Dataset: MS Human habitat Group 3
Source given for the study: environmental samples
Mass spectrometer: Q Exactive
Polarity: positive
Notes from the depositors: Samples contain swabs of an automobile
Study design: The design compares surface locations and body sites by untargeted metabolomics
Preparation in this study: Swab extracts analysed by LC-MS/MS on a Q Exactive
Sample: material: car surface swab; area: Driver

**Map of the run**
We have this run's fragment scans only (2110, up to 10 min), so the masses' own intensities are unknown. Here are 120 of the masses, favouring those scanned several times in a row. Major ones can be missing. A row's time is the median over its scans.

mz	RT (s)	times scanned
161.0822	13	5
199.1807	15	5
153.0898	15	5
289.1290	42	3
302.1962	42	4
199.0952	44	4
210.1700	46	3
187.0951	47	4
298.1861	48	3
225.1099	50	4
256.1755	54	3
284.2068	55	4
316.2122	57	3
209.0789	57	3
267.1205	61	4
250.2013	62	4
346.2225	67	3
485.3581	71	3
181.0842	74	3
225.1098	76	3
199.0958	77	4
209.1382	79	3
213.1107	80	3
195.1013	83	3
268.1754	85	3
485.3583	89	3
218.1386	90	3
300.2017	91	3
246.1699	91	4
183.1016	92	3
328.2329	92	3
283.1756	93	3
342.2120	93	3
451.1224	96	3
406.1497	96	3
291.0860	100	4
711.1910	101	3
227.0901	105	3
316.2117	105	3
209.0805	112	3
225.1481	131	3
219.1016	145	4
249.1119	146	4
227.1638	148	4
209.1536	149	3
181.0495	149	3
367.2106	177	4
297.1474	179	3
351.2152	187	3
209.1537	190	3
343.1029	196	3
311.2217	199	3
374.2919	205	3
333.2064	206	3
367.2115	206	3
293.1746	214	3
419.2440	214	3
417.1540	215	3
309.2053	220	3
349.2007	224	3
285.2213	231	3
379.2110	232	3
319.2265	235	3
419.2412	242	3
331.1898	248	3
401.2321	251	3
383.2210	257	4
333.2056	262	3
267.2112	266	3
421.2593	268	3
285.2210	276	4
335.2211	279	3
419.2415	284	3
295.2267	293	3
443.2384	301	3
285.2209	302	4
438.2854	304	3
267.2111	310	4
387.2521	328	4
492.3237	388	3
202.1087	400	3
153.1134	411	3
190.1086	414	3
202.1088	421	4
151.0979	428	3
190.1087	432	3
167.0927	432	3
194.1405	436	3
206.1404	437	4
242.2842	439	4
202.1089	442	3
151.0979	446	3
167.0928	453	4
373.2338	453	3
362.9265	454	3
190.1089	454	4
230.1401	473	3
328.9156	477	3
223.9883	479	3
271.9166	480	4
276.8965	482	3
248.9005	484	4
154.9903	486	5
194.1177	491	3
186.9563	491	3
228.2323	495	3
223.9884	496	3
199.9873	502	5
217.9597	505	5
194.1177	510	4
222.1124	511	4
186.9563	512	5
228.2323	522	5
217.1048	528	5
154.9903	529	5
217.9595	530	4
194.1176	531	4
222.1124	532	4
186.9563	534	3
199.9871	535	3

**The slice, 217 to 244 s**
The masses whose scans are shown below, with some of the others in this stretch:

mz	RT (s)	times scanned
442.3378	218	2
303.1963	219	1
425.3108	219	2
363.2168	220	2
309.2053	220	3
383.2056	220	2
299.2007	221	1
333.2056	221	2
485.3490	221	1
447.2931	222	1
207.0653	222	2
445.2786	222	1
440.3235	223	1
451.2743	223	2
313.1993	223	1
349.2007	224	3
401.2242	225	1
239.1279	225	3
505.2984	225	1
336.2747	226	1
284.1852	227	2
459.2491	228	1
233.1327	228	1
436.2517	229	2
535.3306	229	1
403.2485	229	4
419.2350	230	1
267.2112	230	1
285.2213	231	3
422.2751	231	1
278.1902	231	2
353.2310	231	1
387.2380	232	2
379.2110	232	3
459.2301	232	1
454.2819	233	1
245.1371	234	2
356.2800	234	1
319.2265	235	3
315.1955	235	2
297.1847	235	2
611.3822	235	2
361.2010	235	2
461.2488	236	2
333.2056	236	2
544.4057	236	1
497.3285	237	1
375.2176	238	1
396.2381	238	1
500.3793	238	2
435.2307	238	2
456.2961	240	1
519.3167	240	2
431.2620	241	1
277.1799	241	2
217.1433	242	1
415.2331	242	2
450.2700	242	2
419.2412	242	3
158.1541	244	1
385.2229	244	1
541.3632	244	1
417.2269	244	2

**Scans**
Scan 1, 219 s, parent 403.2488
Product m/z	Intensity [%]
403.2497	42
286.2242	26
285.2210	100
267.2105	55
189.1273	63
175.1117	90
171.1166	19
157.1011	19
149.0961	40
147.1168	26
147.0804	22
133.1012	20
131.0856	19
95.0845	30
Likely formula C24H34O5 ([M+H]+, ion C24H35O5+). (p = 0.83). Class: Prenol lipids.
Fragment ions:
403.2497 precursor
285.2210 C20H29O+
267.2105 C20H27+
189.1273 C13H17O+
175.1117 C12H15O+
171.1166 C13H15+
157.1011 C12H13+
149.0961 C10H13O+
147.1168 C11H15+
147.0804 C10H11O+
133.1012 C10H13+
131.0856 C10H11+

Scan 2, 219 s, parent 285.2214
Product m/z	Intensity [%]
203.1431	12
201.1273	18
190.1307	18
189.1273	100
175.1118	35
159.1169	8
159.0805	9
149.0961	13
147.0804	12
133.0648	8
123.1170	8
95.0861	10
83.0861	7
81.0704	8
The ion is C20H29O+. (p = 0.91). Class: Prenol lipids.
Fragment ions:
203.1431 C14H19O+ (loss of C6H10)
201.1273 C14H17O+ (loss of C6H12)
189.1273 C13H17O+ (loss of C7H12)
175.1118 C12H15O+
159.1169 C12H15+
159.0805 C11H11O+
149.0961 C10H13O+
147.0804 C10H11O+
133.0648 C9H9O+
123.1170 C9H15+
95.0861 C7H11+
83.0861 C6H11+
81.0704 C6H9+

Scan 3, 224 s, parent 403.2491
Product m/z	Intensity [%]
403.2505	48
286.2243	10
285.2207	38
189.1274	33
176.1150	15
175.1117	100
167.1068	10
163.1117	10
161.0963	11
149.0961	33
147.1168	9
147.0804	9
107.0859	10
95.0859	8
Likely formula C24H34O5 ([M+H]+, ion C24H35O5+). (p = 0.76).
Fragment ions:
403.2505 precursor
285.2207 C20H29O+
189.1274 C13H17O+
175.1117 C12H15O+
167.1068 C10H15O2+
163.1117 C11H15O+
161.0963 C11H13O+
149.0961 C10H13O+
147.1168 C11H15+
147.0804 C10H11O+
107.0859 C8H11+
95.0859 C7H11+

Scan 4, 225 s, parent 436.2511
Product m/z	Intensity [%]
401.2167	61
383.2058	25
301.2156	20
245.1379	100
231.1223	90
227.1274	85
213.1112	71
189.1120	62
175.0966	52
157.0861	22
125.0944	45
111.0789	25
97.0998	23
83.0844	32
Best ion formula, uncertain: C20H38NO9+.
Fragment ions:
401.2167 C20H33O8+ (loss of H2O + NH3)
383.2058 C20H31O7+ (loss of 2 H2O + NH3)
245.1379 C12H21O5+
231.1223 C11H19O5+
227.1274 C12H19O4+
189.1120 C9H17O4+
175.0966 C8H15O4+
157.0861 C8H13O3+

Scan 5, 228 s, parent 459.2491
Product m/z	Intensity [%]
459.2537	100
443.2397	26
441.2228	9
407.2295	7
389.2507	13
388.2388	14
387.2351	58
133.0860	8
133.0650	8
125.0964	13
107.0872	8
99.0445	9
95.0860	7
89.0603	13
Low-mass fragments fit 133.0860 C6H13O3+, 125.0964 C8H13O+, 99.0445 C5H7O2+, 95.0860 C7H11+, 89.0603 C4H9O2+.

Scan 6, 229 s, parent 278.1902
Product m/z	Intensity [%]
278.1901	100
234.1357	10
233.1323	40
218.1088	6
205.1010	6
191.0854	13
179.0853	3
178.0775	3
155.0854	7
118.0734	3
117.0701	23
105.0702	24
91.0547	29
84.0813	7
[M+H]+ of Amitriptyline (C20H23N); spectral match. C(CCN(C)C)=C1c2ccccc2CCc2ccccc21.
Fragment ions:
278.1901 precursor
233.1323 C18H17+ (loss of C2H7N)
218.1088 C17H14+•
205.1010 C16H13+ (loss of C4H11N)
191.0854 C15H11+ (loss of C5H13N)
179.0853 C14H11+ (loss of C6H13N)
155.0854 C12H11+
117.0701 C9H9+
105.0702 C8H9+
91.0547 C7H7+ benzyl/tropylium
84.0813 C5H10N+

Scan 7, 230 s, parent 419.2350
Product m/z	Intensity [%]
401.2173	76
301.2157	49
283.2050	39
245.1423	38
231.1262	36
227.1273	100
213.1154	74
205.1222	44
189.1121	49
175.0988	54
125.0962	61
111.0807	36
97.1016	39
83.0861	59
Low-mass fragments fit 125.0962 C8H13O+, 111.0807 C7H11O+, 97.1016 C7H13+, 83.0861 C6H11+.

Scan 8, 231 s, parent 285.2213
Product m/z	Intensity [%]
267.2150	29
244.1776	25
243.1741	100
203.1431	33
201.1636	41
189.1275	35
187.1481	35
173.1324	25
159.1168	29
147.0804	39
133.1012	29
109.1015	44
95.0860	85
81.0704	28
Mass differences fit C3H6 to 243.1741. Low-mass fragments fit 173.1324 C13H17+, 159.1168 C12H15+, 133.1012 C10H13+, 109.1015 C8H13+, 95.0860 C7H11+, 81.0704 C6H9+.

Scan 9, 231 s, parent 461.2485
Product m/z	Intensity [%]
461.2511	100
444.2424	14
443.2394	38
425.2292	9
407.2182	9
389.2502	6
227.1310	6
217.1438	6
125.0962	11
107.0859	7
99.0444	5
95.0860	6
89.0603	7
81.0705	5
Mass differences fit H2O to 443.2394, 2 H2O to 425.2292, 3 H2O to 407.2182. Low-mass fragments fit 125.0962 C8H13O+, 107.0859 C8H11+, 99.0444 C5H7O2+, 95.0860 C7H11+, 89.0603 C4H9O2+, 81.0705 C6H9+.

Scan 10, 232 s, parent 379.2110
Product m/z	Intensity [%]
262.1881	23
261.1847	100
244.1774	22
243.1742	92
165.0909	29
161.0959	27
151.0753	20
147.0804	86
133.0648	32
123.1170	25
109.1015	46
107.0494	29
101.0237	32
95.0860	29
The ion is C21H31O6+. (p = 1.00).
Fragment ions:
261.1847 C17H25O2+
243.1742 C17H23O+
165.0909 C10H13O2+
161.0959 C11H13O+
151.0753 C9H11O2+
147.0804 C10H11O+
133.0648 C9H9O+
123.1170 C9H15+
109.1015 C8H13+
107.0494 C7H7O+
101.0237 C4H5O3+
95.0860 C7H11+

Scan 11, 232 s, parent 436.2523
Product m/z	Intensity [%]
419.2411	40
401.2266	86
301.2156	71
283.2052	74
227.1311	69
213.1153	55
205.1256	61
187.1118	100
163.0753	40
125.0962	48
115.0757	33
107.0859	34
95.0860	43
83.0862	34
Best ion formula, uncertain: C20H38NO9+. A better scan would help confirm this. (p = 0.77).
Fragment ions:
227.1311 C15H17NO+•
213.1153 C14H15NO+•
187.1118 C13H15O+
163.0753 C10H11O2+
125.0962 C8H13O+
115.0757 C6H11O2+
107.0859 C8H11+
95.0860 C7H11+
83.0862 C6H11+

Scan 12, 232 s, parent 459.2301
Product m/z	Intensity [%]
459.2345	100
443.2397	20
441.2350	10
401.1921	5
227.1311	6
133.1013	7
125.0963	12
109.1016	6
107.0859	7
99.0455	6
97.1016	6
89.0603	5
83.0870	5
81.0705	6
Low-mass fragments fit 133.1013 C10H13+, 125.0963 C8H13O+, 109.1016 C8H13+, 107.0859 C8H11+, 97.1016 C7H13+, 89.0603 C4H9O2+, 81.0705 C6H9+.

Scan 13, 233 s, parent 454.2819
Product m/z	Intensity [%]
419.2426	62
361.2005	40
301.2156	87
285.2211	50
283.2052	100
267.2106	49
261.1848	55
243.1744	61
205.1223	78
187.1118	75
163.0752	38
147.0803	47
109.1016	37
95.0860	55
Low-mass fragments fit 109.1016 C8H13+, 95.0860 C7H11+. Tentative formulas, best first: C24H40NO7+, score 0.13.

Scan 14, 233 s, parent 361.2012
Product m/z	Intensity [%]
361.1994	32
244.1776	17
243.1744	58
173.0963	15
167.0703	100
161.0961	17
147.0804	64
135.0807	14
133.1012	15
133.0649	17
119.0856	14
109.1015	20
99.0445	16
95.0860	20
The ion is C21H29O5+. (p = 1.00).
Fragment ions:
361.1994 precursor
243.1744 C17H23O+
173.0963 C12H13O+
167.0703 C9H11O3+
161.0961 C11H13O+
147.0804 C10H11O+
135.0807 C9H11O+
133.1012 C10H13+
133.0649 C9H9O+
119.0856 C9H11+
109.1015 C8H13+
99.0445 C5H7O2+
95.0860 C7H11+

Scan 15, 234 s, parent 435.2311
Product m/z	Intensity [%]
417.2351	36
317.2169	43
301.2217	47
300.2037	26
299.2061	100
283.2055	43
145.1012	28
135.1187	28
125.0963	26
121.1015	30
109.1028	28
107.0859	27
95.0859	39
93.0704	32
Low-mass fragments fit 145.1012 C11H13+, 125.0963 C8H13O+, 121.1015 C9H13+, 107.0859 C8H11+, 95.0859 C7H11+, 93.0704 C7H9+.

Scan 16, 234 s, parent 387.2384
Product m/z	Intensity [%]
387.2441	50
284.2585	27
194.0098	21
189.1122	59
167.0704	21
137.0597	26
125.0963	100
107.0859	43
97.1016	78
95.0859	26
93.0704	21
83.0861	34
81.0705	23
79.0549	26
Tentative formulas, best first: C20H35O7+, score 0.55. If right, neutral C20H34O7, [M+H]+. Assuming C20H35O7+: fragments: 189.1122 C9H17O4+, 167.0704 C9H11O3+, 137.0597 C8H9O2+, 125.0963 C8H13O+, 107.0859 C8H11+, 97.1016 C7H13+, 95.0859 C7H11+, 93.0704 C7H9+, 83.0861 C6H11+, 81.0705 C6H9+, 79.0549 C6H7+.

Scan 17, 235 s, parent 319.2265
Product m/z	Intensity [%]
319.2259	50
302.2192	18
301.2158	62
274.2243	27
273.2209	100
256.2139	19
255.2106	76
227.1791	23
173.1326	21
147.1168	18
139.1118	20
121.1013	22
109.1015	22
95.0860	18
Likely formula C20H30O3 ([M+H]+, ion C20H31O3+). (p = 0.78). Class: Prenol lipids.
Fragment ions:
319.2259 precursor
301.2158 C20H29O2+ (loss of H2O)
273.2209 C19H29O+ (loss of CH2O2)
255.2106 C19H27+ (loss of CH2O2 + H2O)
227.1791 C17H23+ (loss of C3H8O3)
173.1326 C13H17+
147.1168 C11H15+
139.1118 C9H15O+
121.1013 C9H13+
109.1015 C8H13+
95.0860 C7H11+
Candidates, with the chance of each:
Isosteviol, CC12CCC3C(CCC4C(C)(C(=O)O)CCCC34C)(CC1=O)C2 as [M+H]+: 12%
Steviol, C=C1CC23CCC4C(C)(C(=O)O)CCCC4(C)C2CCC1(O)C3 as [M+H]+: 9%
C=C1CCC2C(C)(C(=O)O)CCCC2(C)C1CCC(=CCO)CO as [M+H-H2O]+: 7%
CC(C)C1=CC2(O)CCC3C(C)(C)CCCC34C(=O)OC24CC1 as [M+H]+: 5%
not listed: 67%

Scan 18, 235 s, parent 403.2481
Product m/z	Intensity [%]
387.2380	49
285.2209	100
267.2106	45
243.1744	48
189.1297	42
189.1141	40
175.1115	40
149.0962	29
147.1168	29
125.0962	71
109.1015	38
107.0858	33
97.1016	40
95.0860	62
The ion is C24H35O5+. (p = 1.00).
Fragment ions:
285.2209 C20H29O+
267.2106 C20H27+
243.1744 C17H23O+
175.1115 C12H15O+
149.0962 C10H13O+
147.1168 C11H15+
125.0962 C8H13O+
109.1015 C8H13+
107.0858 C8H11+
97.1016 C7H13+
95.0860 C7H11+

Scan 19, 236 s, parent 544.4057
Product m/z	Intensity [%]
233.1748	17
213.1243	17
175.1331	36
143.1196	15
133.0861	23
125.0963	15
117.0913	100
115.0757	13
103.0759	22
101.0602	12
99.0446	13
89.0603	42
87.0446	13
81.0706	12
Best ion formula, uncertain: C26H58NO10+. This spectrum alone may not be enough to confirm it. (p = 0.74).
Fragment ions:
233.1748 C12H25O4+
175.1331 C9H19O3+
133.0861 C6H13O3+
125.0963 C8H13O+
117.0913 C6H13O2+
115.0757 C6H11O2+
103.0759 C5H11O2+
101.0602 C5H9O2+
99.0446 C5H7O2+
89.0603 C4H9O2+
87.0446 C4H7O2+
81.0706 C6H9+

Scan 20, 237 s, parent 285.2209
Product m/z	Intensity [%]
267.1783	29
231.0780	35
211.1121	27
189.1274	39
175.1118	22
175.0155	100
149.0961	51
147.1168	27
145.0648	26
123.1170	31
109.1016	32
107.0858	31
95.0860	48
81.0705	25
Low-mass fragments fit 149.0961 C10H13O+, 147.1168 C11H15+, 123.1170 C9H15+, 109.1016 C8H13+, 107.0858 C8H11+, 95.0860 C7H11+, 81.0705 C6H9+.

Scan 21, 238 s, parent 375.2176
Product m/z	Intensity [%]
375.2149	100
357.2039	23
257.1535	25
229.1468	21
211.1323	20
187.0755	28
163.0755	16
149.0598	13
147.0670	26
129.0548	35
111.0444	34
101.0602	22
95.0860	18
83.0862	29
Best ion formula, uncertain: C22H31O5+. (p = 0.81).
Fragment ions:
375.2149 precursor
257.1535 C17H21O2+
211.1323 C12H19O3+
187.0755 C12H11O2+
163.0755 C10H11O2+
149.0598 C9H9O2+
129.0548 C6H9O3+
111.0444 C6H7O2+
101.0602 C5H9O2+
95.0860 C7H11+
83.0862 C6H11+

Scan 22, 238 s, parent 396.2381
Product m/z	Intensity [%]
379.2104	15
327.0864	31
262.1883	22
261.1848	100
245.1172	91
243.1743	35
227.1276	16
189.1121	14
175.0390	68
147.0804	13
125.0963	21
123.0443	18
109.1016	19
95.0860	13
Likely formula C21H30O6 ([M+NH4]+, ion C21H34NO6+). (p = 0.76).
Fragment ions:
379.2104 C21H31O6+ (loss of NH3)
261.1848 C17H25O2+
243.1743 C17H23O+
227.1276 C12H19O4+
189.1121 C9H17O4+
175.0390 C10H7O3+
147.0804 C10H11O+
125.0963 C8H13O+
123.0443 C7H7O2+
109.1016 C8H13+
95.0860 C7H11+

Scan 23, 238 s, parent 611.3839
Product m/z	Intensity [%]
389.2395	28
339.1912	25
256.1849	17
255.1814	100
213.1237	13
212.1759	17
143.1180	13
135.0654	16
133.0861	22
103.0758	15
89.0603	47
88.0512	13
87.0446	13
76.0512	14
Low-mass fragments fit 143.1180 C7H15N2O+, 135.0654 C5H11O4+, 133.0861 C6H13O3+, 103.0758 C5H11O2+, 89.0603 C4H9O2+, 87.0446 C4H7O2+.

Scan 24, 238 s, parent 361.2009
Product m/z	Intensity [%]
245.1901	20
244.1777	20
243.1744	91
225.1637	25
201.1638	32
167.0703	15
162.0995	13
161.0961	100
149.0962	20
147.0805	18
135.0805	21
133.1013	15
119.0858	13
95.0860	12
Comes out with scan 22, and together they fit one molecule, C21H30O6, as [M+NH4]+ there and [M+H-H2O]+ here. That would make the ion C21H29O5+.
Fragment ions:
245.1901 C17H25O+
243.1744 C17H23O+
225.1637 C17H21+
201.1638 C15H21+
167.0703 C9H11O3+
161.0961 C11H13O+
149.0962 C10H13O+
147.0805 C10H11O+
135.0805 C9H11O+
133.1013 C10H13+
119.0858 C9H11+
95.0860 C7H11+

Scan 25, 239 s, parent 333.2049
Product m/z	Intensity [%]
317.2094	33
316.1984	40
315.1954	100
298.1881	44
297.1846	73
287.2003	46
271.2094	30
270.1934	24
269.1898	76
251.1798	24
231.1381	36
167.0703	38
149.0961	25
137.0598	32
Mass differences fit H2O to 315.1954, 2 H2O to 297.1846, CH2O2 to 287.2003, CH2O2 + H2O to 269.1898. Tentative formulas, best first: C20H29O4+, score 0.85. Assuming C20H29O4+: assigned ions: 315.1954 C20H27O3+, 297.1846 C20H25O2+, 287.2003 C19H27O2+, 269.1898 C19H25O+, 251.1798 C19H23+, 231.1381 C15H19O2+, 167.0703 C9H11O3+, 149.0961 C10H13O+, 137.0598 C8H9O2+. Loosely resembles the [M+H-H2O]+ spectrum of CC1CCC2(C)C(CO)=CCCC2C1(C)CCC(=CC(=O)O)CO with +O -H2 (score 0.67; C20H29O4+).

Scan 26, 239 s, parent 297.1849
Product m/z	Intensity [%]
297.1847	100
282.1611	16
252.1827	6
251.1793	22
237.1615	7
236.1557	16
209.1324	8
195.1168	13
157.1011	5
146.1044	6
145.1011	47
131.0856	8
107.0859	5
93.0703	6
The ion is C20H25O2+. (p = 1.00). Class: Prenol lipids.
Fragment ions:
297.1847 precursor
282.1611 C19H22O2+•
251.1793 C19H23+ (loss of CH2O2)
236.1557 C18H20+•
209.1324 C16H17+ (loss of C4H8O2)
195.1168 C15H15+
157.1011 C12H13+
145.1011 C11H13+
131.0856 C10H11+
107.0859 C8H11+
93.0703 C7H9+

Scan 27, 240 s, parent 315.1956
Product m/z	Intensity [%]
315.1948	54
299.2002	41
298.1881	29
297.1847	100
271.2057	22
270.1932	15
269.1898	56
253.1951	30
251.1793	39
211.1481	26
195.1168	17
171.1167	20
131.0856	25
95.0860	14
The ion is C20H27O3+. (p = 1.00).
Fragment ions:
315.1948 precursor
297.1847 C20H25O2+ (loss of H2O)
271.2057 C19H27O+ (loss of CO2)
269.1898 C19H25O+ (loss of CH2O2)
253.1951 C19H25+ (loss of CH2O3)
251.1793 C19H23+ (loss of CH2O2 + H2O)
211.1481 C16H19+
195.1168 C15H15+
171.1167 C13H15+
131.0856 C10H11+
95.0860 C7H11+

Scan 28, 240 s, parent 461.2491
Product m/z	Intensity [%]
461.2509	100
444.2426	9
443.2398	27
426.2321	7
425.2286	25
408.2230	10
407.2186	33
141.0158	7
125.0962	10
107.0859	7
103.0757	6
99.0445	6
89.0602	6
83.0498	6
Best ion formula, uncertain: C24H38NaO7+. This ion alone may not settle the call. (p = 0.69).
Fragment ions:
461.2509 precursor
443.2398 C24H36NaO6+ (loss of H2O)
141.0158 C4H6NaO4+
125.0962 C8H13O+
107.0859 C8H11+
103.0757 C5H11O2+
99.0445 C5H7O2+
83.0498 C5H7O+

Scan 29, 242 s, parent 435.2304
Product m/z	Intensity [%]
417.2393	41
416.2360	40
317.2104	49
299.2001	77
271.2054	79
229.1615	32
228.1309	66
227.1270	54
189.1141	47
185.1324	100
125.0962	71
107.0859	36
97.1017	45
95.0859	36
Low-mass fragments fit 125.0962 C8H13O+, 107.0859 C8H11+, 97.1017 C7H13+, 95.0859 C7H11+. Tentative formulas, best first: C23H35N2O4S+, score 0.12.

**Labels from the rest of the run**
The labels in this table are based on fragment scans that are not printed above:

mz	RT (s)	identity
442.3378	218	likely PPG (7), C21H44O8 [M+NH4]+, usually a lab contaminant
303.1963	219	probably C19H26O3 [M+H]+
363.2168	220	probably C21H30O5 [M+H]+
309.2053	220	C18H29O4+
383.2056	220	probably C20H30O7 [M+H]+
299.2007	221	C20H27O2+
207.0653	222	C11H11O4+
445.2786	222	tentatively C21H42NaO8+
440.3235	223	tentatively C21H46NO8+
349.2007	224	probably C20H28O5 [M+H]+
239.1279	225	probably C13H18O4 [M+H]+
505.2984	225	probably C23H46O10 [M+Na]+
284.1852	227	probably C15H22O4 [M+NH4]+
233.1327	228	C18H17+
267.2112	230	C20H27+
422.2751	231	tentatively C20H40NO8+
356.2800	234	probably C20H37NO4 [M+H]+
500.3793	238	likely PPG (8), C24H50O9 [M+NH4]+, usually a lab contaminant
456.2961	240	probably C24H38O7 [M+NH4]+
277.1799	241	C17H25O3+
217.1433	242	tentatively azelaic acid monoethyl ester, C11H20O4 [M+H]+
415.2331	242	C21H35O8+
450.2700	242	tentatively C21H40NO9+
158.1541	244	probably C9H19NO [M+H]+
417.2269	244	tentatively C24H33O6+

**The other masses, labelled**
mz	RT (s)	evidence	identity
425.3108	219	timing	probably [M+H]+ of the molecule that gives 442.3378 (likely PPG (7)), usually a lab contaminant
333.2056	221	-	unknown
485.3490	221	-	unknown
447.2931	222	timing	probably [M+Na]+ of the molecule that gives 442.3378 (likely PPG (7)), usually a lab contaminant
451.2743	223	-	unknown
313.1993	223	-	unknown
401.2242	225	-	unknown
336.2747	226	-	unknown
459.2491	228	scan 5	unknown
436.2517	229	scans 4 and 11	tentatively C20H38NO9+
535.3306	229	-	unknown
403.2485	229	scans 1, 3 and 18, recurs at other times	probably C24H34O5 [M+H]+ (perhaps background, or a peak's tail)
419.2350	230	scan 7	unknown
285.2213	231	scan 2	C20H29O+
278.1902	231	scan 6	putatively Amitriptyline, C20H23N [M+H]+
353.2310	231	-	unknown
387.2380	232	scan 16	unknown
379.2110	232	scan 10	C21H31O6+
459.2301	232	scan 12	unknown
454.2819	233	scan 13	unknown
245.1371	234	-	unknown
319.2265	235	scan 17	probably C20H30O3 [M+H]+
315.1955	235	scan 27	C20H27O3+
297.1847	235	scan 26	C20H25O2+
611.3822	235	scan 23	unknown
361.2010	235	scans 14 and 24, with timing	probably [M+H-H2O]+ of the molecule that gives 396.2381 (C21H30O6)
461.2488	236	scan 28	tentatively C24H38NaO7+
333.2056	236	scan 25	unknown
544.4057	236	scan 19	tentatively C26H58NO10+
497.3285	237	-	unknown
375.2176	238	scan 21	tentatively C22H31O5+
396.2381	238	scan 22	probably C21H30O6 [M+NH4]+
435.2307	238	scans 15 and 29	unknown
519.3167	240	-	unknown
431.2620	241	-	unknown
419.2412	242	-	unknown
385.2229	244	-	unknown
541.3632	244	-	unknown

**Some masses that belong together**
- At 218 s, 3 masses probably come from one molecule, likely PPG (7) (C21H44O8), usually a lab contaminant: 442.3378 [M+NH4]+, 425.3108 [M+H]+ and 447.2931 [M+Na]+.
- At 238 s, 2 masses probably come from one molecule, C21H30O6: 396.2381 [M+NH4]+ and 361.2010 [M+H-H2O]+.